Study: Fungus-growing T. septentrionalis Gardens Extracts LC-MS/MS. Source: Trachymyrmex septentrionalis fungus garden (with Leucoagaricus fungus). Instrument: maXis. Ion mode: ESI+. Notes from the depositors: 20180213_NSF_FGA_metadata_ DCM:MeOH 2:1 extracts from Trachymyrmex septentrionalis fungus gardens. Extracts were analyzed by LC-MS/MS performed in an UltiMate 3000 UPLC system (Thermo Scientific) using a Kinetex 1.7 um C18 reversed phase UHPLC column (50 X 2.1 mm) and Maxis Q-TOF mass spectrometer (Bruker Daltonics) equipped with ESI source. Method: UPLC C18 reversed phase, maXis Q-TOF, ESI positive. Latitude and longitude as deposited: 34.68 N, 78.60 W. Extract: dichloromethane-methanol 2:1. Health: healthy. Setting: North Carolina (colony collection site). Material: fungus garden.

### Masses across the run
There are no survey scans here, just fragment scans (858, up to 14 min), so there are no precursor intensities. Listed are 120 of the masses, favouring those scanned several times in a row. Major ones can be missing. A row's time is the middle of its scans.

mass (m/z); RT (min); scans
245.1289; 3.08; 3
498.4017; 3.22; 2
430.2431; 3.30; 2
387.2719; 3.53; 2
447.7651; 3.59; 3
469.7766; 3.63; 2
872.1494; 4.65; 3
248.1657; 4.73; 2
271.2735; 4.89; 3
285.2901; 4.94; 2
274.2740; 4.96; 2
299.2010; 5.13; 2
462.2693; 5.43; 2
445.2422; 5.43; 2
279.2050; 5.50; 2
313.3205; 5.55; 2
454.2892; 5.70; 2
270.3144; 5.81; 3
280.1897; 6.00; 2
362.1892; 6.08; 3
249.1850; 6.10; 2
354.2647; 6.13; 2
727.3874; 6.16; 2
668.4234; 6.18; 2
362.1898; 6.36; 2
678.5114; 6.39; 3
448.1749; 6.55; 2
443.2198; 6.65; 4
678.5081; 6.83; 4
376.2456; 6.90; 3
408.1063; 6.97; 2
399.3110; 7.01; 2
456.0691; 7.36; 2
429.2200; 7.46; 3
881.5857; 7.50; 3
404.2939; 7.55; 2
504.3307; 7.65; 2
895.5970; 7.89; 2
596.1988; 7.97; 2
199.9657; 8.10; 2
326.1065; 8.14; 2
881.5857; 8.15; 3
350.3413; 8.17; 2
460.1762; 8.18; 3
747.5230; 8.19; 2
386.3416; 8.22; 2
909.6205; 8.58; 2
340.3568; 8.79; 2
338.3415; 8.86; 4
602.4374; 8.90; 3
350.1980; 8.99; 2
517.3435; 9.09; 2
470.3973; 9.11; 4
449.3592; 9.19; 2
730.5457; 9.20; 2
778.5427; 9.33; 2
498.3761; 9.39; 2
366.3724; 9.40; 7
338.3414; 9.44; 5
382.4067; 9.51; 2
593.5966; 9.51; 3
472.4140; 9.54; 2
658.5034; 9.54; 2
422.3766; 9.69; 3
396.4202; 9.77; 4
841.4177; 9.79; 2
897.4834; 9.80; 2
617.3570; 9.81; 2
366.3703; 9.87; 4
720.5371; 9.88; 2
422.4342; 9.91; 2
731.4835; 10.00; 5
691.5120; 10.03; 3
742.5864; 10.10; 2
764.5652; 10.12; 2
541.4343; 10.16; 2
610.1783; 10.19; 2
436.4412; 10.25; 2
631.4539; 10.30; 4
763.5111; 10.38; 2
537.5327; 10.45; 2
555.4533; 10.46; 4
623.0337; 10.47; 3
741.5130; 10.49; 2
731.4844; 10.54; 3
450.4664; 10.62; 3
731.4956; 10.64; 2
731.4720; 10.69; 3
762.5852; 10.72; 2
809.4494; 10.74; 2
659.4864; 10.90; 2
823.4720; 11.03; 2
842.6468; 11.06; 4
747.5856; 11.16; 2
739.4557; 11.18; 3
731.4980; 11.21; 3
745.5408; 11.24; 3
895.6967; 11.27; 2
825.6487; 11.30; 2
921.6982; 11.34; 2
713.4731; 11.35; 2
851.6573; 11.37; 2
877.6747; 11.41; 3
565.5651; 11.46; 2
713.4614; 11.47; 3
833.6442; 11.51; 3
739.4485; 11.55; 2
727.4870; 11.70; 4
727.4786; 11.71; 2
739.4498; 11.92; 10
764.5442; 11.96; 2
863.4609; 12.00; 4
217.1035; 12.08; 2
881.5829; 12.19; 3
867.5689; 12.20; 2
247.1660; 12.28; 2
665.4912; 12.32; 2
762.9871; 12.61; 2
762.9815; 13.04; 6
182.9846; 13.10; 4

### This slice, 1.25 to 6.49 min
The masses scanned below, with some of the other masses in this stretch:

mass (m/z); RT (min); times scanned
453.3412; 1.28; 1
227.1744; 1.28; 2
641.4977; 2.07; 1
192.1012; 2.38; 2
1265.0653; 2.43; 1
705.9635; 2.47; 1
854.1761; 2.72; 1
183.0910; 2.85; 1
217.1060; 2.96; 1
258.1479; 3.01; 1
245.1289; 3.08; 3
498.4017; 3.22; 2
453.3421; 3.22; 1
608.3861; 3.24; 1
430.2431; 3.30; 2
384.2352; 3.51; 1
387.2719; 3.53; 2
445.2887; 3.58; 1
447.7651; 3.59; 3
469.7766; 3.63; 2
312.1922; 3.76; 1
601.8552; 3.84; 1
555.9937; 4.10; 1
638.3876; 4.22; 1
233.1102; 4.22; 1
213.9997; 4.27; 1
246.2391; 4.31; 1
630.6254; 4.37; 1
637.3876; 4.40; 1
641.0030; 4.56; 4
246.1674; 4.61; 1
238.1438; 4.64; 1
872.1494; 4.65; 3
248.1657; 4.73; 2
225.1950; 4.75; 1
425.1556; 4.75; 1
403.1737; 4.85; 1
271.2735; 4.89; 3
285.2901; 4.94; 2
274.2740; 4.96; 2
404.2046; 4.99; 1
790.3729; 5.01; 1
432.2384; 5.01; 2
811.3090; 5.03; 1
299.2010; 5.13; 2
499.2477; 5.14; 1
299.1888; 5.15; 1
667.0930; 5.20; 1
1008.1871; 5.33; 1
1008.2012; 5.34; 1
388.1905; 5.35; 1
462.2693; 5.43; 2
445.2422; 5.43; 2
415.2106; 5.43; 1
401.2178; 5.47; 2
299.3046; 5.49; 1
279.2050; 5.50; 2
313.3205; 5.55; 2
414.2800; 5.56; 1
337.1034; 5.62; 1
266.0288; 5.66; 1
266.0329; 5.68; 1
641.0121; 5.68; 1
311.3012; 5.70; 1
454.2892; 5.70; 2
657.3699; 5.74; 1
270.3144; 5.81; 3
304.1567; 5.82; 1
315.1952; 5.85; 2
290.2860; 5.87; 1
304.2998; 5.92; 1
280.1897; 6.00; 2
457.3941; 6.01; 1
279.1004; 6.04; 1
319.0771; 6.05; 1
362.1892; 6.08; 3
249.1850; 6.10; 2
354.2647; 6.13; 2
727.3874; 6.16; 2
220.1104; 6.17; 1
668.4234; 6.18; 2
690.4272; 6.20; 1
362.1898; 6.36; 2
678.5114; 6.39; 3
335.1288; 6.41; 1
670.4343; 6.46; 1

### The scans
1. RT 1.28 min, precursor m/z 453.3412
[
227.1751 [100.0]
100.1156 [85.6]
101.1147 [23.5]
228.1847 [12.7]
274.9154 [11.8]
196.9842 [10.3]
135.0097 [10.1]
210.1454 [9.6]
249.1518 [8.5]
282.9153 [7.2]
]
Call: Ion formula probably C24H45N4O4+. A better scan would help confirm this. Some main peaks are unassigned, so the spectrum may be mixed.

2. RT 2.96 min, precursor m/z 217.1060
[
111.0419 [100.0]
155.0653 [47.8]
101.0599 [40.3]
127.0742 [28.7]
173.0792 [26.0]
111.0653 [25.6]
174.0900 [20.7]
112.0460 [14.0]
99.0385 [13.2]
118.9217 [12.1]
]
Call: [M+Na]+ of C9H14N4O; best candidate, uncertain: Azimexon, CC(C)(N1CC1C#N)N1CC1C(N)=O. Class: Carboxylic acids and derivatives.
Ranked candidates for C9H14N4O [M+Na]+: Azimexon, CC(C)(N1CC1C#N)N1CC1C(N)=O, p=56%; other, p=44%
Peaks: m/z 173.0792 C7H10N4Na+; m/z 111.0419 C4H5N3O+•

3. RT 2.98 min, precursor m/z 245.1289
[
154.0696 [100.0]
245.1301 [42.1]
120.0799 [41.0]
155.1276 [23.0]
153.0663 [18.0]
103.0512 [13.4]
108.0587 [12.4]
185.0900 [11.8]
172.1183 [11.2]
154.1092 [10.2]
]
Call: The ion is C14H17N2O2+. Some main peaks are unassigned, so the spectrum may be mixed.

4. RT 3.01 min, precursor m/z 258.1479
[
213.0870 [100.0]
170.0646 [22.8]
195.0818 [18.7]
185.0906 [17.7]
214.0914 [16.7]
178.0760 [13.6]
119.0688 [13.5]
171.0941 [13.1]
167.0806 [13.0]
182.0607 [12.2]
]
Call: The ion is C16H20NO2+. A better scan would help confirm this. Some main peaks are unassigned, so the spectrum may be mixed.

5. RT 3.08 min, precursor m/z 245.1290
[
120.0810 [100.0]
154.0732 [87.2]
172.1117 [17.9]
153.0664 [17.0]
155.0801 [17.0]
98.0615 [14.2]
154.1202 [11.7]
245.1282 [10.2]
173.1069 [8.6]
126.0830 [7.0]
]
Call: Ion C14H17N2O2+, likely [M+H]+ of C14H16N2O2; structure open. A better scan would help confirm this.
Ranked candidates for C14H16N2O2 [M+H]+: cyclo(L-Phe-D-Pro), O=C1NC(Cc2ccccc2)C(=O)N2CCCC12, p=23%; other, p=77%
Peaks: m/z 245.1282 precursor; m/z 173.1069 C11H13N2+; m/z 172.1117 C12H14N+; m/z 154.0732 C7H10N2O2+•; m/z 153.0664 C7H9N2O2+; m/z 120.0810 C8H10N+

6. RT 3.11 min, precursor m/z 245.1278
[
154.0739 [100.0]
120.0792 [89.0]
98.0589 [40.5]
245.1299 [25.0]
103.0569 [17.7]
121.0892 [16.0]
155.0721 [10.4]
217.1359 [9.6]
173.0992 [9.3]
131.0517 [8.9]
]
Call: Ion C14H17N2O2+, likely [M+H]+ of C14H16N2O2; structure open. Class: Carboxylic acids and derivatives.
Ranked candidates for C14H16N2O2 [M+H]+: cyclo(L-Phe-D-Pro), O=C1NC(Cc2ccccc2)C(=O)N2CCCC12, p=25%; other, p=75%
Peaks: m/z 245.1299 precursor; m/z 155.0721 C11H9N+•; m/z 154.0739 C7H10N2O2+•; m/z 121.0892 C8H11N+•; m/z 98.0589 C5H8NO+

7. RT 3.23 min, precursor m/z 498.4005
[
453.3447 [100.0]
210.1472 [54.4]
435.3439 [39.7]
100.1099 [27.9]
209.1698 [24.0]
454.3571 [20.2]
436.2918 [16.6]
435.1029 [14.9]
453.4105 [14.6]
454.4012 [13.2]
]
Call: Ion formula probably C25H56NO8+. This spectrum alone may not be enough to confirm it. Some main peaks are unassigned, so the spectrum may be mixed.

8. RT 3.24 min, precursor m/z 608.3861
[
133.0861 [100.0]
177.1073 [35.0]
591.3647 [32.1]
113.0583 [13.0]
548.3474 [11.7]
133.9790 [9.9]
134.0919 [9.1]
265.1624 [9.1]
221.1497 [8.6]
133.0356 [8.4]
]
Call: [M+NH4]+ of C26H54O14, probably HO-PEG13-OH, OCCOCCOCCOCCOCCOCCOCCOCCOCCOCCOCCOCCOCCO. A better scan would help confirm this.
Ranked candidates for C26H54O14 [M+NH4]+: HO-PEG13-OH, OCCOCCOCCOCCOCCOCCOCCOCCOCCOCCOCCOCCOCCO, p=80%; other, p=20%
Peaks: m/z 133.0861 C6H13O3+

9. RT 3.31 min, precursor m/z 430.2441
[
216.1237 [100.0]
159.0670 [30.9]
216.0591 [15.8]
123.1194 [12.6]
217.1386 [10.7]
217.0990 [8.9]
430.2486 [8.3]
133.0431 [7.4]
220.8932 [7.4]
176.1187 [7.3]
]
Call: [M+H]+ of C21H35NO8, probably COC(=O)CCC(=O)OCCN1C(C)(C)CC(OC(=O)CCC(=O)OC)CC1(C)C. A better scan would help confirm this.
Ranked candidates for C21H35NO8 [M+H]+: COC(=O)CCC(=O)OCCN1C(C)(C)CC(OC(=O)CCC(=O)OC)CC1(C)C, p=72%; other, p=28%
Peaks: m/z 430.2486 precursor; m/z 216.1237 C10H18NO4+; m/z 159.0670 C10H9NO+•

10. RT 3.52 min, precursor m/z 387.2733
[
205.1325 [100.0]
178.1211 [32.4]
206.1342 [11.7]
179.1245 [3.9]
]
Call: The ion is C20H36N4NaO2+.
Peaks: m/z 178.1211 C9H17NNaO+

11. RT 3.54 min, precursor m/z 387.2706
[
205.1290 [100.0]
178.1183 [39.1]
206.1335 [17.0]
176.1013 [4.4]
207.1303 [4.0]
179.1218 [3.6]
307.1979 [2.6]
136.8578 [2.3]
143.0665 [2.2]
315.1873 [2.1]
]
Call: Ion formula probably C20H36N4NaO2+. A better scan would help confirm this. Some main peaks are unassigned, so the spectrum may be mixed.

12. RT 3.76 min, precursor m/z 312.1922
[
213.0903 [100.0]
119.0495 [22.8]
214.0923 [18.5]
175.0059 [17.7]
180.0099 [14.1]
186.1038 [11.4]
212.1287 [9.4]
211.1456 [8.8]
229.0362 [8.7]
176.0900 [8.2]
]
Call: Formula candidates: C15H26N3O4+, score 0.09.

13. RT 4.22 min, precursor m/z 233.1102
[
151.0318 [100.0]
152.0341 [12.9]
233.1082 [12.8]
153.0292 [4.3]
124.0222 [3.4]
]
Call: [M+H]+ of C13H16N2S, probably N-Cyclohexyl-1,3-benzothiazol-2-amine, c1ccc2sc(NC3CCCCC3)nc2c1. Class: Benzothiazoles.
Ranked candidates for C13H16N2S [M+H]+: N-Cyclohexyl-1,3-benzothiazol-2-amine, c1ccc2sc(NC3CCCCC3)nc2c1, p=76%; other, p=24%
Peaks: m/z 233.1082 precursor; m/z 151.0318 C7H7N2S+

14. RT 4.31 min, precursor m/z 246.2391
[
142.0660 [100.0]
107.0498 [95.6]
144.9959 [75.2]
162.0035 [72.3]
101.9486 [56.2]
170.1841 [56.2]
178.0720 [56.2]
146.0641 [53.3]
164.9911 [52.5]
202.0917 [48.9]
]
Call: No annotation.

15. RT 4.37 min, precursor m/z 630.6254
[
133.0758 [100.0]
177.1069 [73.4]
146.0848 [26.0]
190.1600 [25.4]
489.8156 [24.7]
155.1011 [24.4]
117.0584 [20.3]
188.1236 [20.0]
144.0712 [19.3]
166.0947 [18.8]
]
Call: Low-mass fragments fit 133.0758 C8H9N2+.

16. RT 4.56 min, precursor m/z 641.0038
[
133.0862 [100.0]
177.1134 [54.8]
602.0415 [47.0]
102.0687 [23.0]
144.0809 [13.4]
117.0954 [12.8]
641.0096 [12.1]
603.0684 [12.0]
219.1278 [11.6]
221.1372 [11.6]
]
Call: Low-mass fragments fit 144.0809 C10H10N+.

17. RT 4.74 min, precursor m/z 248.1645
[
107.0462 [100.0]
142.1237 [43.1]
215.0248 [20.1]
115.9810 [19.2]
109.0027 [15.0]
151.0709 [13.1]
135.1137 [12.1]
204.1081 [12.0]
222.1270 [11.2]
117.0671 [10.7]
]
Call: Ion formula probably C15H22NO2+. Some main peaks are unassigned, so the spectrum may be mixed.

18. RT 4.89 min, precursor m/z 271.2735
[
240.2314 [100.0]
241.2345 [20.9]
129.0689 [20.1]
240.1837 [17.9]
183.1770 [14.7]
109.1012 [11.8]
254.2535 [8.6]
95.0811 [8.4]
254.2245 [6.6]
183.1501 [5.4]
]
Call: Ion C16H35N2O+, likely [M+H]+ of C16H34N2O; structure open.
Peaks: m/z 240.2314 C15H30NO+; m/z 109.1012 C8H13+

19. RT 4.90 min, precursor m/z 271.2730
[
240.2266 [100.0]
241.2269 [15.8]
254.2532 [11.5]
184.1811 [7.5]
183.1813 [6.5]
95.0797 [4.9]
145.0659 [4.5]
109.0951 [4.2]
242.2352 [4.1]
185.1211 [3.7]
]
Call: The ion is C16H35N2O+. A better scan would help confirm this. Some main peaks are unassigned, so the spectrum may be mixed.

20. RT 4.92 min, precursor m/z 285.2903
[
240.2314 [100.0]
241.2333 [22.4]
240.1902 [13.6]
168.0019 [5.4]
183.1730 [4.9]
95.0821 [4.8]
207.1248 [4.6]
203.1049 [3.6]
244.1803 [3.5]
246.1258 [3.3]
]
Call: Ion formula probably C17H37N2O+.
Ranked candidates for C17H36N2O [M+H]+: N-[3-(Dimethylamino)propyl]dodecanamide, CCCCCCCCCCCC(=O)NCCCN(C)C, p=16%; N-[2-(dimethylamino)ethyl]tridecanamide, CCCCCCCCCCCCC(=O)NCCN(C)C, p=5%; other, p=79%
Peaks: m/z 240.2314 C15H30NO+

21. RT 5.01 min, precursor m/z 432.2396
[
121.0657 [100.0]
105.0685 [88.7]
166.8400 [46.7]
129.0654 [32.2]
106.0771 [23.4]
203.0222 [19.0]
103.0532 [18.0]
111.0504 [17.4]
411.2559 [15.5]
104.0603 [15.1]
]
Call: The ion is C24H34NO6+. A better scan would help confirm this.

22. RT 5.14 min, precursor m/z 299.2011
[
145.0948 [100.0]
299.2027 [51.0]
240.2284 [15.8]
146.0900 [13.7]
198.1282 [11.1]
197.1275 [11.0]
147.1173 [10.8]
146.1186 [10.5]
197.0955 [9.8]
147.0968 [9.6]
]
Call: Ion formula probably C20H27O2+. A better scan would help confirm this. Some main peaks are unassigned, so the spectrum may be mixed.

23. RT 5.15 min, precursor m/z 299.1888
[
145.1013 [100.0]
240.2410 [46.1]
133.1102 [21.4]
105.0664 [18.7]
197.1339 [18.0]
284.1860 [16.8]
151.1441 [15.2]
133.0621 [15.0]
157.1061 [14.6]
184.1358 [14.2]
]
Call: Unknown.

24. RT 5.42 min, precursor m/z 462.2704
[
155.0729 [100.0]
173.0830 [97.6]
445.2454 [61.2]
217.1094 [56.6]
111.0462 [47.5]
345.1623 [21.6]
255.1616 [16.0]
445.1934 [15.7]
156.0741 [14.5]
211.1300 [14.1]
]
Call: Ion formula probably C22H40NO9+.
Peaks: m/z 445.2454 C22H37O9+; m/z 217.1094 C13H15NO2+•; m/z 173.0830 C11H11NO+•; m/z 155.0729 C11H9N+•

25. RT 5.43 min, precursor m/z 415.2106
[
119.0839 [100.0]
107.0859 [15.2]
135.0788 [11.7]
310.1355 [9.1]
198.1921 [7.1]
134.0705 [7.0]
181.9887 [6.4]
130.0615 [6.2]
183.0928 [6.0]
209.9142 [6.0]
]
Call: Ion formula probably C22H32NaO6+.
Peaks: m/z 135.0788 C7H12NaO+; m/z 107.0859 C8H11+

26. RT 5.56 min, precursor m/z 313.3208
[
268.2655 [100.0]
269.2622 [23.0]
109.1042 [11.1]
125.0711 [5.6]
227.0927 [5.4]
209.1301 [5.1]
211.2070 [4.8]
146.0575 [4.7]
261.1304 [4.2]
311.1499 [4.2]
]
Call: Ion C19H41N2O+, likely [M+H]+ of C19H40N2O; structure open. A better scan would help confirm this.
Peaks: m/z 268.2655 C17H34NO+; m/z 211.2070 C14H27O+

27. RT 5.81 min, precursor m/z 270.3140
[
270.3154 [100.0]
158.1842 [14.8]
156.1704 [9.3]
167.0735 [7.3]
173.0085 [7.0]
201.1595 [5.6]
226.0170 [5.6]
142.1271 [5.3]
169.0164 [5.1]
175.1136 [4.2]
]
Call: Ion formula probably C18H40N+. A better scan would help confirm this.

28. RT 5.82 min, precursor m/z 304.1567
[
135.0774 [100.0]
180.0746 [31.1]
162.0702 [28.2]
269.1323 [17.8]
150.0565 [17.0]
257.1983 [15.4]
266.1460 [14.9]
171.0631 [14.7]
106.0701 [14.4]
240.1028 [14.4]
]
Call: Unassigned.

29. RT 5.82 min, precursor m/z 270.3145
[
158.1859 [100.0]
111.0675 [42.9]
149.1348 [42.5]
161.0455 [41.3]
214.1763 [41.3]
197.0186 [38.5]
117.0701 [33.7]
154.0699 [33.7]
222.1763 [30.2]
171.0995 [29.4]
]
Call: No confident match or formula.

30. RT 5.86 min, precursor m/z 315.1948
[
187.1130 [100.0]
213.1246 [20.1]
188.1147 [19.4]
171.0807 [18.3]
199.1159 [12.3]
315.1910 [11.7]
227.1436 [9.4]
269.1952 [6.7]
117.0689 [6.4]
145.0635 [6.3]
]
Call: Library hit: 1,4a-dimethyl-9-oxo-7-propan-2-yl-3,4,10,10a-tetrahydro-2H-phenanthrene-1-carboxylic acid; C20H26O3; [M+H]+; CC(C)c1ccc2c(c1)C(=O)CC1C(C)(C(=O)O)CCCC21C. Stereochemistry is not determined. Belongs to Prenol lipids.
Peaks: m/z 227.1436 C16H19O+; m/z 187.1130 C13H15O+; m/z 171.0807 C12H11O+; m/z 117.0689 C9H9+

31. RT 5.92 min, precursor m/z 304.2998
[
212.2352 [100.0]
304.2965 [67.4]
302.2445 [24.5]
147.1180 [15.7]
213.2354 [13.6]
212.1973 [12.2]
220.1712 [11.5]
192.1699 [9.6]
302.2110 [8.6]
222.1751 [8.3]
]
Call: Mass differences fit C3H9NO2 to 213.2354. Low-mass fragments fit 147.1180 C11H15+.

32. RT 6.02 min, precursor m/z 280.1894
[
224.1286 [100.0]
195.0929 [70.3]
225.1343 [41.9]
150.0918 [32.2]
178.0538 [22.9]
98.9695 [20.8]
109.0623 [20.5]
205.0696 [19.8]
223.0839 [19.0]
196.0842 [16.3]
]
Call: Ion formula probably C16H26NO3+. Some main peaks are unassigned, so the spectrum may be mixed.

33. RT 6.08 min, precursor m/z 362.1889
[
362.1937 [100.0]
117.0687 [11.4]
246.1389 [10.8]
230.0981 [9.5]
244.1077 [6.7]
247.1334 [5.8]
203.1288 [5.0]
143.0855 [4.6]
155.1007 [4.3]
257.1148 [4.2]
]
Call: Low-mass fragments fit 143.0855 C11H11+.

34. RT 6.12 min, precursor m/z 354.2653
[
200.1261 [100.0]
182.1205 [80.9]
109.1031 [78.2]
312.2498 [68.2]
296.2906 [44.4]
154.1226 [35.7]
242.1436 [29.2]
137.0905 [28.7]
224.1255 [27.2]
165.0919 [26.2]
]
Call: The ion is C20H36NO4+. A better scan would help confirm this. Some main peaks are unassigned, so the spectrum may be mixed.

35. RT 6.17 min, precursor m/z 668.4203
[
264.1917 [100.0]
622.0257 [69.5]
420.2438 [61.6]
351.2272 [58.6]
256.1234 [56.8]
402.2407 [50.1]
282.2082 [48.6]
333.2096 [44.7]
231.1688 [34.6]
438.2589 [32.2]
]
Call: Ion C33H58N5O9+, likely [M+H]+ of C33H57N5O9; structure open. Class: Peptidomimetics.
Ranked candidates for C33H57N5O9 [M+H]+: Stephensiolide F, CCCCCCC=CCCCC(=O)NC1C(=O)NC(CO)C(=O)NC(CO)C(=O)NC(C(C)C)C(=O)NC(C(C)CC)C(=O)OC1C, p=38%; other, p=62%
Peaks: m/z 420.2438 C17H34N5O7+; m/z 402.2407 C22H32N3O4+; m/z 351.2272 C19H31N2O4+; m/z 333.2096 C21H25N4+; m/z 282.2082 C16H28NO3+; m/z 264.1917 C11H26N3O4+; m/z 256.1234 C6H18N5O6+

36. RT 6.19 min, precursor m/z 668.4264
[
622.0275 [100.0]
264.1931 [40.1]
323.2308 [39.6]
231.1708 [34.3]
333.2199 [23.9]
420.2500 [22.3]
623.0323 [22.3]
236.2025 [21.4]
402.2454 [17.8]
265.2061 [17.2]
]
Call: Ion C33H58N5O9+, likely [M+H]+ of C33H57N5O9; structure open. A better scan would help confirm this.
Ranked candidates for C33H57N5O9 [M+H]+: Stephensiolide F, CCCCCCC=CCCCC(=O)NC1C(=O)NC(CO)C(=O)NC(CO)C(=O)NC(C(C)C)C(=O)NC(C(C)CC)C(=O)OC1C, p=24%; other, p=76%
Peaks: m/z 420.2500 C22H34N3O5+; m/z 402.2454 C15H36N3O9+; m/z 264.1931 C11H26N3O4+; m/z 236.2025 C15H26NO+; m/z 231.1708 C11H23N2O3+

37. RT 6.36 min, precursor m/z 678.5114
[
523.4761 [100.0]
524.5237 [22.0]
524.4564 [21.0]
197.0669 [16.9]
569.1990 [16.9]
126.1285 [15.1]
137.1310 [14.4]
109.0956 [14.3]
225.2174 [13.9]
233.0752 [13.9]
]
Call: Low-mass fragments fit 126.1285 C8H16N+.

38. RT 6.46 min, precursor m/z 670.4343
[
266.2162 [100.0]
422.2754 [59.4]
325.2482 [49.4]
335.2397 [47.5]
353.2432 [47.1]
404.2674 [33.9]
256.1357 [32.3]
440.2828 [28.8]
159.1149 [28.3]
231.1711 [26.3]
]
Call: Ion formula probably C33H60N5O9+.
Ranked candidates for C33H59N5O9 [M+H]+: Stephensiolide I, CCCCCCCCCCCC(=O)NC1C(=O)NC(CO)C(=O)NC(CO)C(=O)NC(C(C)C)C(=O)NC(C(C)CC)C(=O)OC1C, p=20%; other, p=80%
Peaks: m/z 440.2828 C20H42NO9+; m/z 353.2432 C19H33N2O4+; m/z 335.2397 C24H31O+; m/z 325.2482 C18H33N2O3+; m/z 231.1711 C11H23N2O3+

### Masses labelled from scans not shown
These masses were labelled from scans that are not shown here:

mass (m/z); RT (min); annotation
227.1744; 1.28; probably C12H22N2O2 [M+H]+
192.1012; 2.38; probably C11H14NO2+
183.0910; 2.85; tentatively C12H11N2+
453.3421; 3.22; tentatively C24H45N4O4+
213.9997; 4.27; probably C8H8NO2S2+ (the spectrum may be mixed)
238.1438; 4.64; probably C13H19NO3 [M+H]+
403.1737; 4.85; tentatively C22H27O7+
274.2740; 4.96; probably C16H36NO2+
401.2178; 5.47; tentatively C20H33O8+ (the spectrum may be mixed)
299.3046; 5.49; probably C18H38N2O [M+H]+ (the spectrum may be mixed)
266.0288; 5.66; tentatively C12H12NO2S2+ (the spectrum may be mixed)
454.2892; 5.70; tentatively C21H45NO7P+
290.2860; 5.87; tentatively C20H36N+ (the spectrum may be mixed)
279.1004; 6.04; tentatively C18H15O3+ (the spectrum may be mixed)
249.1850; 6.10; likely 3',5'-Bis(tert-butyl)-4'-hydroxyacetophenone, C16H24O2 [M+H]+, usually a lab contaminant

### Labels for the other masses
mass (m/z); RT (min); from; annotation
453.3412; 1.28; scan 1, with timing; probably [2M+H]+ of the molecule that gives 227.1744 (C12H22N2O2)
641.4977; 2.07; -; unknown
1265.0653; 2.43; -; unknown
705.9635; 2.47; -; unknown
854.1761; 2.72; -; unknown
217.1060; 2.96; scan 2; tentatively Azimexon, C9H14N4O [M+Na]+
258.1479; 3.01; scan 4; probably C16H20NO2+ (the spectrum may be mixed)
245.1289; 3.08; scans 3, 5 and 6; probably C14H16N2O2 [M+H]+
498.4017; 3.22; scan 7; tentatively C25H56NO8+ (the spectrum may be mixed)
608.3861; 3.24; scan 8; likely HO-PEG13-OH, C26H54O14 [M+NH4]+, usually a lab contaminant
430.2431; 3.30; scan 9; likely COC(=O)CCC(=O)OCCN1C(C)(C)CC(OC(=O)CCC(=O)OC)CC1(C)C, C21H35NO8 [M+H]+, usually a lab contaminant
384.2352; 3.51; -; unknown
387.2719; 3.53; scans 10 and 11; C20H36N4NaO2+
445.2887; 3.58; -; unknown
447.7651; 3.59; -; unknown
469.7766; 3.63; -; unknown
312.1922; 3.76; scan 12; unknown
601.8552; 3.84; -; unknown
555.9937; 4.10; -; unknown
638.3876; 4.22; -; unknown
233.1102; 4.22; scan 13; likely N-Cyclohexyl-1,3-benzothiazol-2-amine, C13H16N2S [M+H]+, usually a lab contaminant
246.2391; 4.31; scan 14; unknown
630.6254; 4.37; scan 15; unknown
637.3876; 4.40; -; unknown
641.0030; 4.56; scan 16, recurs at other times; unknown (perhaps background, or a peak's tail)
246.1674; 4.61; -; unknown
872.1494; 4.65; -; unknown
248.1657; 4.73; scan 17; tentatively C15H22NO2+ (the spectrum may be mixed)
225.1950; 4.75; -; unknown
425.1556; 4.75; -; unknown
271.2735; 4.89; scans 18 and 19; probably C16H34N2O [M+H]+
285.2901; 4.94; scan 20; tentatively C17H37N2O+
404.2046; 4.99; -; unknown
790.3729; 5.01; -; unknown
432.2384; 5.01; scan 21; probably C24H34NO6+
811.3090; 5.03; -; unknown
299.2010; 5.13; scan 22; tentatively C20H27O2+ (the spectrum may be mixed)
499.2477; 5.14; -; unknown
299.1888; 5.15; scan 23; unknown
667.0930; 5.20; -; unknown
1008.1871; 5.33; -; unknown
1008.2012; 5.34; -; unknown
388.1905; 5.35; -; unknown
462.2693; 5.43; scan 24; tentatively C22H40NO9+
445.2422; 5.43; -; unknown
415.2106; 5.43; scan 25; tentatively C22H32NaO6+
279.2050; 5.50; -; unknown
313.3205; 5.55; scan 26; probably C19H40N2O [M+H]+
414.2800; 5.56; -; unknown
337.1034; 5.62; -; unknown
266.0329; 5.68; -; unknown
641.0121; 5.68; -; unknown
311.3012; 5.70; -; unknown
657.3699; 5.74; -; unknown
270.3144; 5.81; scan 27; tentatively C18H40N+
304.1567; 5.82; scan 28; unknown
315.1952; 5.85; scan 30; putatively 1,4a-dimethyl-9-oxo-7-propan-2-yl-3,4,10,10a-tetrahydro-2H-phenanthrene-1-carboxylic acid, C20H26O3 [M+H]+
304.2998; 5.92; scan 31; unknown
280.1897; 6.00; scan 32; tentatively C16H26NO3+ (the spectrum may be mixed)
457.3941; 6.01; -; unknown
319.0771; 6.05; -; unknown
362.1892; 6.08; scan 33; unknown
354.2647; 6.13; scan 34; probably C20H36NO4+ (the spectrum may be mixed)
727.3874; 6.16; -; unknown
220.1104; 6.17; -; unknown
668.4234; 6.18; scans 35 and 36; probably C33H57N5O9 [M+H]+
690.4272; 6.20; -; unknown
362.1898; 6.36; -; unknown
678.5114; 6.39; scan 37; unknown
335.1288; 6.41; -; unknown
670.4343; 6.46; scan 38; tentatively C33H60N5O9+

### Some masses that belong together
- At 1.28 min, 2 masses probably come from one molecule, C12H22N2O2: 227.1744 [M+H]+ and 453.3412 [2M+H]+.